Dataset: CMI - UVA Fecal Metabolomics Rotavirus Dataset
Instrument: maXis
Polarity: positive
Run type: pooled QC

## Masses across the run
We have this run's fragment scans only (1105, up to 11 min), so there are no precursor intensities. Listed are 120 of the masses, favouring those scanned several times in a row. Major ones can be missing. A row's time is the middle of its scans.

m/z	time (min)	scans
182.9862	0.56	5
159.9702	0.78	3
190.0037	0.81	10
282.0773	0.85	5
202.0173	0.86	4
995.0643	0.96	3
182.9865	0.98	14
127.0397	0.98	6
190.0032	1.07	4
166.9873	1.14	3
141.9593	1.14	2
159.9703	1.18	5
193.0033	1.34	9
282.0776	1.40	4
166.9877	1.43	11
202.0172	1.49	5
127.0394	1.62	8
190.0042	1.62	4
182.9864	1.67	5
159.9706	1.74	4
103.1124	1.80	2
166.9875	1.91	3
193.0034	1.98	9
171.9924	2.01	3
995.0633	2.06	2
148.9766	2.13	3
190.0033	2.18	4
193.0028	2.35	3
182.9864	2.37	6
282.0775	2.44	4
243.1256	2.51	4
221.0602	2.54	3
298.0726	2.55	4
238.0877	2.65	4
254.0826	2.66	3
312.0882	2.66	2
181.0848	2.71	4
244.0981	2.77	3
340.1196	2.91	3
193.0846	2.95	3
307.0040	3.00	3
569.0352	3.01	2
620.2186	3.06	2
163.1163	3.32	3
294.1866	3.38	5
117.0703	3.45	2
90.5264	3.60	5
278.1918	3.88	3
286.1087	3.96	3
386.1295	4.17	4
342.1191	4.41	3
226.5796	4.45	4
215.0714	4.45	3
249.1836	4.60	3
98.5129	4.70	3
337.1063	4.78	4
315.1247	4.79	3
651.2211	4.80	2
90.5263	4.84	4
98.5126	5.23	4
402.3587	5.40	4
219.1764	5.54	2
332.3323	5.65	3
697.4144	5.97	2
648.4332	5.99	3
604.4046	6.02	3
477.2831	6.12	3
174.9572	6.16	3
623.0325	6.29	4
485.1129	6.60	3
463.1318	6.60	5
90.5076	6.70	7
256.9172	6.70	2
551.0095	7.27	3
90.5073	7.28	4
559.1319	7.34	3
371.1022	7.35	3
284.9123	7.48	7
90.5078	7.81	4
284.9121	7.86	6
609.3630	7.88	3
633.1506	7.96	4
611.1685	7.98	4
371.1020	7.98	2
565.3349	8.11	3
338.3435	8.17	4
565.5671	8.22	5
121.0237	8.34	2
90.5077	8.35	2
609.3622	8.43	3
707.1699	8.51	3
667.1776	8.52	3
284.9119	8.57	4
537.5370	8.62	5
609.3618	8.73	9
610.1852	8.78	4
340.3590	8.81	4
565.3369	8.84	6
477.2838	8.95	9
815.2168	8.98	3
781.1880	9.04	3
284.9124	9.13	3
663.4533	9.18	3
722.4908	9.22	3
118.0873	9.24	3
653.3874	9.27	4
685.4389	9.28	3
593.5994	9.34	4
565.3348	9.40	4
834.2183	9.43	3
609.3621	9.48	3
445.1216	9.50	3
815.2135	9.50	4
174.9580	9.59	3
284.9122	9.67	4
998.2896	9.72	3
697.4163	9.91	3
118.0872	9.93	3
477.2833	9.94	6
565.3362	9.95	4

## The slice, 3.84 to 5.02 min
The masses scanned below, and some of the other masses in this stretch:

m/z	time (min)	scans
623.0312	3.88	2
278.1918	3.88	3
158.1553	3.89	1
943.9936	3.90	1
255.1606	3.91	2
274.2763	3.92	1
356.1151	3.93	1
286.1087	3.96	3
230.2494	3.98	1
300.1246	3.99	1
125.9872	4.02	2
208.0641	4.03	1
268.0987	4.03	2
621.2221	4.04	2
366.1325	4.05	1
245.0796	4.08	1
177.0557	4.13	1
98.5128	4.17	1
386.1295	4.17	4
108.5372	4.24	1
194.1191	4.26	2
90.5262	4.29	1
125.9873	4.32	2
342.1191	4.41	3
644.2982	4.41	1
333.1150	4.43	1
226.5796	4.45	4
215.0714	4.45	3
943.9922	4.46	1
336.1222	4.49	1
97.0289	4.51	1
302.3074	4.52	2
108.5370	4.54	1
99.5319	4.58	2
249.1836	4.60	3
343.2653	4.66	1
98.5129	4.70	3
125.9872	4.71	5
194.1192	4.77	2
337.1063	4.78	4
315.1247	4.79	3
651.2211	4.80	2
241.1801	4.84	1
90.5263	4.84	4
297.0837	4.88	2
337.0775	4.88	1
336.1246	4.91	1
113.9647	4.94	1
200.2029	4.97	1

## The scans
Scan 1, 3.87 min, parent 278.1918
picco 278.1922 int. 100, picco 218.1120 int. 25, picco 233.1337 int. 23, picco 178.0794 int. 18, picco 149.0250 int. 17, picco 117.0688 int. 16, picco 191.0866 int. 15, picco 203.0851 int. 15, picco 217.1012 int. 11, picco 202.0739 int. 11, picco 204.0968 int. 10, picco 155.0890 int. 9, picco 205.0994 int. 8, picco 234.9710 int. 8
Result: The ion is C20H24N+.

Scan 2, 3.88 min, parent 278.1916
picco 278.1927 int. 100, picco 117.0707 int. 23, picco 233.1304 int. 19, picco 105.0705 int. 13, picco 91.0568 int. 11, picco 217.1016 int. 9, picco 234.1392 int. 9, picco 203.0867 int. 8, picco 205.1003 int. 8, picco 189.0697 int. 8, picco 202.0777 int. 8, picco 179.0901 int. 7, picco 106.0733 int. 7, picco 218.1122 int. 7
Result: The ion is C20H24N+.

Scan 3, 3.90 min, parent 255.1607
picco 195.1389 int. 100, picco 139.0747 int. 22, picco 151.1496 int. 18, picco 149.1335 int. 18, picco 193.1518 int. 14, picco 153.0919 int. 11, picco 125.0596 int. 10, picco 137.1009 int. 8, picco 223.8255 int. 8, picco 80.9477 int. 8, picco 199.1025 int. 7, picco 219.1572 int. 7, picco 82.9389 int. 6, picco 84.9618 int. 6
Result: Tentative composition C14H23O4+.
Fragment ions:
m/z 125.0596 C7H9O2+
m/z 149.1335 C11H17+
m/z 153.0919 C9H13O2+
m/z 195.1389 C12H19O2+

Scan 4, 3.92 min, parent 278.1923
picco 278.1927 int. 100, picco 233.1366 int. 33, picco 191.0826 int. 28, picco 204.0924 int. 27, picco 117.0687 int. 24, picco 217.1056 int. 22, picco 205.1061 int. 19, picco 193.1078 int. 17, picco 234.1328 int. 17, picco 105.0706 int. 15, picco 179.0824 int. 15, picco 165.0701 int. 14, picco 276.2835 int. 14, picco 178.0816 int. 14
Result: The ion is C20H24N+.

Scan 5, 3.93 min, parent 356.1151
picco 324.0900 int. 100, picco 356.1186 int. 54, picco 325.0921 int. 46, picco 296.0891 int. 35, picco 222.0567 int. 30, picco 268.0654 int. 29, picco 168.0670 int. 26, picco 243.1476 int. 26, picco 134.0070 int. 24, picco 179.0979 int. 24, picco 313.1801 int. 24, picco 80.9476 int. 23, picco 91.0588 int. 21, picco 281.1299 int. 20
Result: Mass differences fit CH4O to 324.0900. No formula scored well. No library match.

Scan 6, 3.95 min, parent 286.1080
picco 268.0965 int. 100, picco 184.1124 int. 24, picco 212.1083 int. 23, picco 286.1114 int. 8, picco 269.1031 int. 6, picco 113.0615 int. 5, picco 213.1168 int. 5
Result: [M+H]+ of C16H15NO4, probably Coumarin 343, O=C(O)c1cc2cc3c4c(c2oc1=O)CCCN4CCC3.
Candidates for C16H15NO4 [M+H]+, with the chance of each:
Coumarin 343, O=C(O)c1cc2cc3c4c(c2oc1=O)CCCN4CCC3 80%
none of these 20%
Fragment ions:
m/z 184.1124 C13H14N+
m/z 212.1083 C14H14NO+
m/z 268.0965 C16H14NO3+
m/z 286.1114 C16H16NO4+ precursor

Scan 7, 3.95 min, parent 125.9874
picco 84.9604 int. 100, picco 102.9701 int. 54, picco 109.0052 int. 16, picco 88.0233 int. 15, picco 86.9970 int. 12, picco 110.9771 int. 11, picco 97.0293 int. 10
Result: Reads as inorganic or metal-containing ion.

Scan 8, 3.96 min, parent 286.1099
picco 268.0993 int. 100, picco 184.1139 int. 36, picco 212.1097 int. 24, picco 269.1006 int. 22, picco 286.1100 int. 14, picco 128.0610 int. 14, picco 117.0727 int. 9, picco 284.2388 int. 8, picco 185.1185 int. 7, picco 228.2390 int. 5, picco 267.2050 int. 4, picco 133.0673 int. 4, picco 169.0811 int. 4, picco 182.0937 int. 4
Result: Tentative composition C16H16NO4+. A better scan would help confirm this.

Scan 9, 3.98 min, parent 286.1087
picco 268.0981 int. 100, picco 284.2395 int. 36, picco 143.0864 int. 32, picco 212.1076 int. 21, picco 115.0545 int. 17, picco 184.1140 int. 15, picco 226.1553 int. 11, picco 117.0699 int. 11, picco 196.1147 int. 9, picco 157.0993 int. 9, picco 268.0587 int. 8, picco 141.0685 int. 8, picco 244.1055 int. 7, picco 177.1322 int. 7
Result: Ion C16H16NO4+, likely [M+H]+ of C16H15NO4; structure open. Class: Coumarins and derivatives.
Candidates for C16H15NO4 [M+H]+, with the chance of each:
Coumarin 343, O=C(O)c1cc2cc3c4c(c2oc1=O)CCCN4CCC3 49%
none of these 51%
Fragment ions:
m/z 115.0545 C9H7+
m/z 117.0699 C9H9+
m/z 143.0864 C11H11+
m/z 212.1076 C14H14NO+
m/z 268.0981 C16H14NO3+

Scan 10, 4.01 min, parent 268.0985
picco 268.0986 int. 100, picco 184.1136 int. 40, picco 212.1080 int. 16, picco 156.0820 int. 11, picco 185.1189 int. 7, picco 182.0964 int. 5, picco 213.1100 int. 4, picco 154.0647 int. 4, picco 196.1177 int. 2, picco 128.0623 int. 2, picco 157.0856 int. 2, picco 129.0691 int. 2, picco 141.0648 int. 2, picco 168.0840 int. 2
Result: Comes out with scan 6, and the two masses fit one molecule, C16H15NO4, as [M+H]+ there and [M+H-H2O]+ here. So this ion is probably C16H14NO3+.
Fragment ions:
m/z 154.0647 C11H8N+
m/z 156.0820 C11H10N+
m/z 182.0964 C13H12N+
m/z 184.1136 C13H14N+
m/z 212.1080 C14H14NO+
m/z 268.0986 C16H14NO3+ precursor

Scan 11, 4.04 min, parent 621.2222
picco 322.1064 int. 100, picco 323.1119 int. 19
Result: Tentative composition C34H34N2NaO8+.

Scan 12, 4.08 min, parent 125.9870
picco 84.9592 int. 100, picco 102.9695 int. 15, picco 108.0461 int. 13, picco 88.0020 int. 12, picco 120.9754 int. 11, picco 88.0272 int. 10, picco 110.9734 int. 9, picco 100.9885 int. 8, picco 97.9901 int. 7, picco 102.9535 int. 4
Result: Reads as inorganic or metal-containing ion. A better scan would help confirm this.

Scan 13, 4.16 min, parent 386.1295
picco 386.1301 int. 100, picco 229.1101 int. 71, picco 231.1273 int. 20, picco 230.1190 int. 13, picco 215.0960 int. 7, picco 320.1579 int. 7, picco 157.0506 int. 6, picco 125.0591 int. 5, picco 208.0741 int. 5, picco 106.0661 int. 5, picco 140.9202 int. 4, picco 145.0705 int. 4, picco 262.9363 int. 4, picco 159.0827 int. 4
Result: Ion C18H20N5O3S+, likely [M+H]+ of C18H19N5O3S; structure open.
Candidates for C18H19N5O3S [M+H]+, with the chance of each:
COc1ccc(C)c(Nc2nccnc2NS(=O)(=O)c2cccc(N)c2)c1 15%
Nc1ccc(S(=O)(=O)Nc2nc3ccccc3nc2N2CCOCC2)cc1 7%
none of these 78%
Fragment ions:
m/z 106.0661 C7H8N+
m/z 157.0506 C8H5N4+
m/z 215.0960 C8H15N4OS+
m/z 230.1190 C14H16NO2+
m/z 231.1273 C14H17NO2+•
m/z 386.1301 C18H20N5O3S+ precursor

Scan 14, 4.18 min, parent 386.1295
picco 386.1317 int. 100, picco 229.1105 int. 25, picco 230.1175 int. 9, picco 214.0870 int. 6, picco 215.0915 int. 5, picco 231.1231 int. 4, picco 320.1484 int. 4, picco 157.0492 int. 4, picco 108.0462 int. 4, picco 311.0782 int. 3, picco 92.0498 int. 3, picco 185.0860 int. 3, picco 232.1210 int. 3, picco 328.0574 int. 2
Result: Tentative composition C18H20N5O3S+.
Fragment ions:
m/z 92.0498 C6H6N+
m/z 157.0492 C5H7N3O3+•
m/z 185.0860 C7H13N4S+
m/z 214.0870 C13H12NO2+
m/z 229.1105 C14H15NO2+•
m/z 230.1175 C14H16NO2+
m/z 386.1317 C18H20N5O3S+ precursor

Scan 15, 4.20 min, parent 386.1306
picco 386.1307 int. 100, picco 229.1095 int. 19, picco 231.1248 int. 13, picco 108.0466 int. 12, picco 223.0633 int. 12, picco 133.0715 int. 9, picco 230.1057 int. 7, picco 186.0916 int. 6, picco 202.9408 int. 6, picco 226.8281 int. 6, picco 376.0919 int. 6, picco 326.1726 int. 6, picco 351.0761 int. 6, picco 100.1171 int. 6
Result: Ion C18H20N5O3S+, likely [M+H]+ of C18H19N5O3S; structure open. A better scan would help confirm this.
Fragment ions:
m/z 186.0916 C12H12NO+
m/z 223.0633 C14H9NO2+•
m/z 229.1095 C12H13N4O+
m/z 230.1057 C13H14N2O2+•
m/z 231.1248 C12H15N4O+
m/z 386.1307 C18H20N5O3S+ precursor

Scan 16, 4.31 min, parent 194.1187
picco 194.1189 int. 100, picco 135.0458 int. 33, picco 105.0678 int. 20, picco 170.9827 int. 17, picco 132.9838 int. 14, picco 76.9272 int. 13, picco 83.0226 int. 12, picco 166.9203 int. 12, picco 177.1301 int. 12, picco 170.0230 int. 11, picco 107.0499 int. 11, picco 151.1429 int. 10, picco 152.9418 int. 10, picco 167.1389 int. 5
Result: The ion is C11H16NO2+. A better scan would help confirm this.

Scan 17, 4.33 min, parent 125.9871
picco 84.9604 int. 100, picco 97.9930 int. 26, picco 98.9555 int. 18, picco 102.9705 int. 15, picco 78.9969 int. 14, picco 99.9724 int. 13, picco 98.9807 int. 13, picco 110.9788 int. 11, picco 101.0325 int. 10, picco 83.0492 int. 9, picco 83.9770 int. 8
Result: Reads as inorganic or metal-containing ion.

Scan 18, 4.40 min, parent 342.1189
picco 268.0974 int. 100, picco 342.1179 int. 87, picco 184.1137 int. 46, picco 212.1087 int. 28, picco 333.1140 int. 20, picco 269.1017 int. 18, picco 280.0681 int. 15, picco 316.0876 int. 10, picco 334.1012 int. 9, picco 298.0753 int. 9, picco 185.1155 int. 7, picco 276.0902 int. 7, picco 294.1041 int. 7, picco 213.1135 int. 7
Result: Reads as metal adduct ion.

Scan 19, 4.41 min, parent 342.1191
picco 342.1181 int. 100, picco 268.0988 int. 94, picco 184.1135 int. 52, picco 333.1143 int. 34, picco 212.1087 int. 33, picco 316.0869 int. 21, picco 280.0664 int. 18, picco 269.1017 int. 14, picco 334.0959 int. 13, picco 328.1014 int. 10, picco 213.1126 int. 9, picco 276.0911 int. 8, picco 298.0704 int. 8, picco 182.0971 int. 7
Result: Reads as metal adduct ion.

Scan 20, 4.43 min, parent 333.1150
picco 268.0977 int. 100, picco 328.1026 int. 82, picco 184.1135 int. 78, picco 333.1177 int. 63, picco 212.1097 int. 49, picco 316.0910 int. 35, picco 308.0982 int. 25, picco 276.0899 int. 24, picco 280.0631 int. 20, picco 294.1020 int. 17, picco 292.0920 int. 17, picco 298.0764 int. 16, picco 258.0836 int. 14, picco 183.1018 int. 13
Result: Reads as metal adduct ion.

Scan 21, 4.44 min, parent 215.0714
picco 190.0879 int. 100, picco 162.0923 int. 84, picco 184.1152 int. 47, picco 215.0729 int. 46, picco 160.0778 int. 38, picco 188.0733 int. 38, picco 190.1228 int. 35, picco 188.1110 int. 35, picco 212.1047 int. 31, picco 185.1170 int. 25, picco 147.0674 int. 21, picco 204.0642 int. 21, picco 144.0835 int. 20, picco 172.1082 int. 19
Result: No formula scored well. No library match.

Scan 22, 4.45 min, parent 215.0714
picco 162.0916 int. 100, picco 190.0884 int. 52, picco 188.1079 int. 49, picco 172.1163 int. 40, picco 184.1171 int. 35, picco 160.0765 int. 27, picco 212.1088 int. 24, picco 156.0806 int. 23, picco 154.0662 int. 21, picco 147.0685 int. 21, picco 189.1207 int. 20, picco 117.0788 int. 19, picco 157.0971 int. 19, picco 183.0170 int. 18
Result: No formula scored well. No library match.

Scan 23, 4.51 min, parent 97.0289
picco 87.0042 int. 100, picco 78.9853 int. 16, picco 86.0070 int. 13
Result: Tentative composition C5H5O2+.

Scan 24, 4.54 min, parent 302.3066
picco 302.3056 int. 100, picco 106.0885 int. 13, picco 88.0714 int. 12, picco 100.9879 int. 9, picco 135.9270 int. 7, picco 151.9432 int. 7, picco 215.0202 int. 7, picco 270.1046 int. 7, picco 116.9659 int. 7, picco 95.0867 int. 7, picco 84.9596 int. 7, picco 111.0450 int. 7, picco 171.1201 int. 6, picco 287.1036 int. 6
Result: The ion is C18H40NO2+.

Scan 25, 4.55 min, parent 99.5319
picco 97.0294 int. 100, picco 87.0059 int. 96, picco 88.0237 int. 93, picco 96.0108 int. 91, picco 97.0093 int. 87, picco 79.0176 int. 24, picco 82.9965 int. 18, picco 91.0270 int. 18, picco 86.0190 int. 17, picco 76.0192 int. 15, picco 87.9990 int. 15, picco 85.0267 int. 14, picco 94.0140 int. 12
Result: No formula scored well. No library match.

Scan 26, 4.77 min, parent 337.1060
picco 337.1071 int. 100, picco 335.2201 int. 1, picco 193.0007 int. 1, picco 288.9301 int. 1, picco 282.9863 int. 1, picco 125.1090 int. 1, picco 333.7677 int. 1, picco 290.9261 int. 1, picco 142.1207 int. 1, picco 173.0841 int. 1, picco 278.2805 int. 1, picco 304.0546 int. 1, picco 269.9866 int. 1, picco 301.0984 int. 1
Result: Tentative composition C18H18NaO5+. Another ion of the same compound would help confirm this.

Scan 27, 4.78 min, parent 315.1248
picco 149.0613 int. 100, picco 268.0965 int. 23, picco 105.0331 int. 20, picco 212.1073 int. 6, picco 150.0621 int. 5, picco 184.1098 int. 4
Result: Tentative composition C18H19O5+. A better scan would help confirm this. Much of the strong signal is not assigned to this ion.

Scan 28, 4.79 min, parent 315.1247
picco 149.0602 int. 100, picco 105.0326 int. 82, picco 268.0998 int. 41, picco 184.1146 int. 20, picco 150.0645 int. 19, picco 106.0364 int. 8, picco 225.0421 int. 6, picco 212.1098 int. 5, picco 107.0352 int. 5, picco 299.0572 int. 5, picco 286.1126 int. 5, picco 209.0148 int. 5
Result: [M+H]+ of C18H18O5; best candidate, uncertain: Diethylene glycol dibenzoate, O=C(OCCOCCOC(=O)c1ccccc1)c1ccccc1.

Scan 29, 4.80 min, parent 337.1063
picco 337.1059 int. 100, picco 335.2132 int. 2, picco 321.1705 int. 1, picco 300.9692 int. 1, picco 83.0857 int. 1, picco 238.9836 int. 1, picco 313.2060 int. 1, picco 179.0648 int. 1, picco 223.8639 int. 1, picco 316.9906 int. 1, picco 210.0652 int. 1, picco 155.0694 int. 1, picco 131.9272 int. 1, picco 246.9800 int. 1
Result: Comes out with scan 28, and together they fit one molecule, C18H18O5, as [M+H]+ there and [M+Na]+ here. So this ion is probably C18H18NaO5+.

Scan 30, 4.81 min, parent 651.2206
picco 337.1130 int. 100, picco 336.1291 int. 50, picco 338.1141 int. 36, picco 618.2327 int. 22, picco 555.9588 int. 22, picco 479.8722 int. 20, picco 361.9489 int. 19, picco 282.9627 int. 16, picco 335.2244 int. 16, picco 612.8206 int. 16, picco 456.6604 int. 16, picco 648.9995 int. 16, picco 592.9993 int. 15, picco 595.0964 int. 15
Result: Tentative composition C36H36NaO10+. A better scan would help confirm this. Much of the strong signal is not assigned to this ion.

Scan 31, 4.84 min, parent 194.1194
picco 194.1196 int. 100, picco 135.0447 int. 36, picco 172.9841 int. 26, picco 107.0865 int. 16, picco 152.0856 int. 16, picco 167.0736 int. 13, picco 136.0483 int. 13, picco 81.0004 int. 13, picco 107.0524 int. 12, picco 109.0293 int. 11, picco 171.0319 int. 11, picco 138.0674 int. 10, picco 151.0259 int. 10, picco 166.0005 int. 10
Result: Mass differences fit C3H9N to 135.0447. No formula scored well. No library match.

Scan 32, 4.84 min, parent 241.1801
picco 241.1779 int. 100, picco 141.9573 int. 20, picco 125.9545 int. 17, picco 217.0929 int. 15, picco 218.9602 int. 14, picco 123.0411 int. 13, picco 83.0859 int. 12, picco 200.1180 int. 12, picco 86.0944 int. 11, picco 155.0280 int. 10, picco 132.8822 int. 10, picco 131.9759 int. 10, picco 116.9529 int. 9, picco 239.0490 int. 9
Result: No formula scored well. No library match.

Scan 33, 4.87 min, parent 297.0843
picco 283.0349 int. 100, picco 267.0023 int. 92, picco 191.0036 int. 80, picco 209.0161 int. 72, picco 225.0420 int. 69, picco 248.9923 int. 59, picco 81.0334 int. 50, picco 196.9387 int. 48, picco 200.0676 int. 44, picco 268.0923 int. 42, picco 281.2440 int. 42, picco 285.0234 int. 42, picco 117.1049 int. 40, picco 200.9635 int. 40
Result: No formula scored well. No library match.

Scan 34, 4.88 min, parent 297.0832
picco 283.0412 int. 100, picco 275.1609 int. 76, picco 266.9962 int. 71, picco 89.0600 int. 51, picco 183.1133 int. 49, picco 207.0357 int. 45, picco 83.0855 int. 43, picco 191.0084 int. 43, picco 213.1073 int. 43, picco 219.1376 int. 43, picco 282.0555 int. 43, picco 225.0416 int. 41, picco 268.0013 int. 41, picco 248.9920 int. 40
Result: No formula scored well. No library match.

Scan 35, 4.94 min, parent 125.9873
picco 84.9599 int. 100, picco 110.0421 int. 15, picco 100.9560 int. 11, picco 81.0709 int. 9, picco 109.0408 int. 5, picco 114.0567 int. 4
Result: Reads as inorganic or metal-containing ion. A better scan would help confirm this.

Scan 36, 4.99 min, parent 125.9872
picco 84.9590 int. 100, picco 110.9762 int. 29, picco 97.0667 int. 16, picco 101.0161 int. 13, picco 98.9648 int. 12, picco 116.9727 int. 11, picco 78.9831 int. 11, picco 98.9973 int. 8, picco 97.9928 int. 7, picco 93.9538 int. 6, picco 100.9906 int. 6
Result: Reads as inorganic or metal-containing ion.

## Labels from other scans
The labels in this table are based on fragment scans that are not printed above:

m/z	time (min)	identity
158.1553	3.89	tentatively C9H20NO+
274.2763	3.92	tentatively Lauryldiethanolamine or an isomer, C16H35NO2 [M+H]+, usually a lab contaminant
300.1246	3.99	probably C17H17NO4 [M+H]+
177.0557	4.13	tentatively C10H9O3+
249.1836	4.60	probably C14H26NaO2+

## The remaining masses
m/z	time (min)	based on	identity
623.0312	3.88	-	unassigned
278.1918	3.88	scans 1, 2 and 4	probably C20H24N+
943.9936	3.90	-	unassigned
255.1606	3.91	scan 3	tentatively C14H23O4+
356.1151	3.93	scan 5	unassigned
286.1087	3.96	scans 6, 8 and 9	likely Coumarin 343, C16H15NO4 [M+H]+, usually a lab contaminant
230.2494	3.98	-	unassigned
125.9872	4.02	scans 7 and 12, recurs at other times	probably an inorganic or metal-containing ion (perhaps background, or a peak's tail)
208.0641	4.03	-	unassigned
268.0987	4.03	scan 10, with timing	probably [M+H-H2O]+ of the molecule that gives 286.1087 (likely Coumarin 343), usually a lab contaminant
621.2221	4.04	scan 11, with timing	probably [2M+Na]+ of the molecule that gives 300.1246 (C17H17NO4)
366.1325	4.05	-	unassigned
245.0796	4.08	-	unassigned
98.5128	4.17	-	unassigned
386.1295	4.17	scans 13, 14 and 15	probably C18H19N5O3S [M+H]+
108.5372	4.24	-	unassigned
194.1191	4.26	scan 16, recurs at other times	probably C11H16NO2+ (perhaps background, or a peak's tail)
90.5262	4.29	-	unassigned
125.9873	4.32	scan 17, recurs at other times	probably an inorganic or metal-containing ion (perhaps background, or a peak's tail)
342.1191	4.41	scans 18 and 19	probably a metal adduct ion
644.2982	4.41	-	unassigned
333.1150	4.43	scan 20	probably a metal adduct ion
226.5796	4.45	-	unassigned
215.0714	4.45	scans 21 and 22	unassigned
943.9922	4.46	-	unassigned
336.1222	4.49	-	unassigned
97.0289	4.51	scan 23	tentatively C5H5O2+
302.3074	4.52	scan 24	probably C18H40NO2+
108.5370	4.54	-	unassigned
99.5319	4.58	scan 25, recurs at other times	unassigned (perhaps background, or a peak's tail)
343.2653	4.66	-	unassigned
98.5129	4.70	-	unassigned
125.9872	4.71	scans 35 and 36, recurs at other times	probably an inorganic or metal-containing ion (perhaps background, or a peak's tail)
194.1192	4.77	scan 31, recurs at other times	unassigned (perhaps background, or a peak's tail)
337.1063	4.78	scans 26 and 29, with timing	probably [M+Na]+ of the molecule that gives 315.1247 (tentatively Diethylene glycol dibenzoate), usually a lab contaminant
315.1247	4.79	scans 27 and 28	tentatively Diethylene glycol dibenzoate, C18H18O5 [M+H]+, usually a lab contaminant
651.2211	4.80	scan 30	tentatively C36H36NaO10+ (the spectrum may be mixed)
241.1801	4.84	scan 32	unassigned
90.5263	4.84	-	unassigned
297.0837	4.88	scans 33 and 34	unassigned
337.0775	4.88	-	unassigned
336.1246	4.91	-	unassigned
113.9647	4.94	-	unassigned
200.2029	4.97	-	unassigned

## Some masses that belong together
- At 3.96 min, 2 masses probably come from one molecule, likely Coumarin 343 (C16H15NO4), usually a lab contaminant: 286.1087 [M+H]+ and 268.0987 [M+H-H2O]+.
- At 3.99 min, 2 masses probably come from one molecule, C17H17NO4: 300.1246 [M+H]+ and 621.2221 [2M+Na]+.
- At 4.79 min, 2 masses probably come from one molecule, tentatively Diethylene glycol dibenzoate (C18H18O5), usually a lab contaminant: 315.1247 [M+H]+ and 337.1063 [M+Na]+.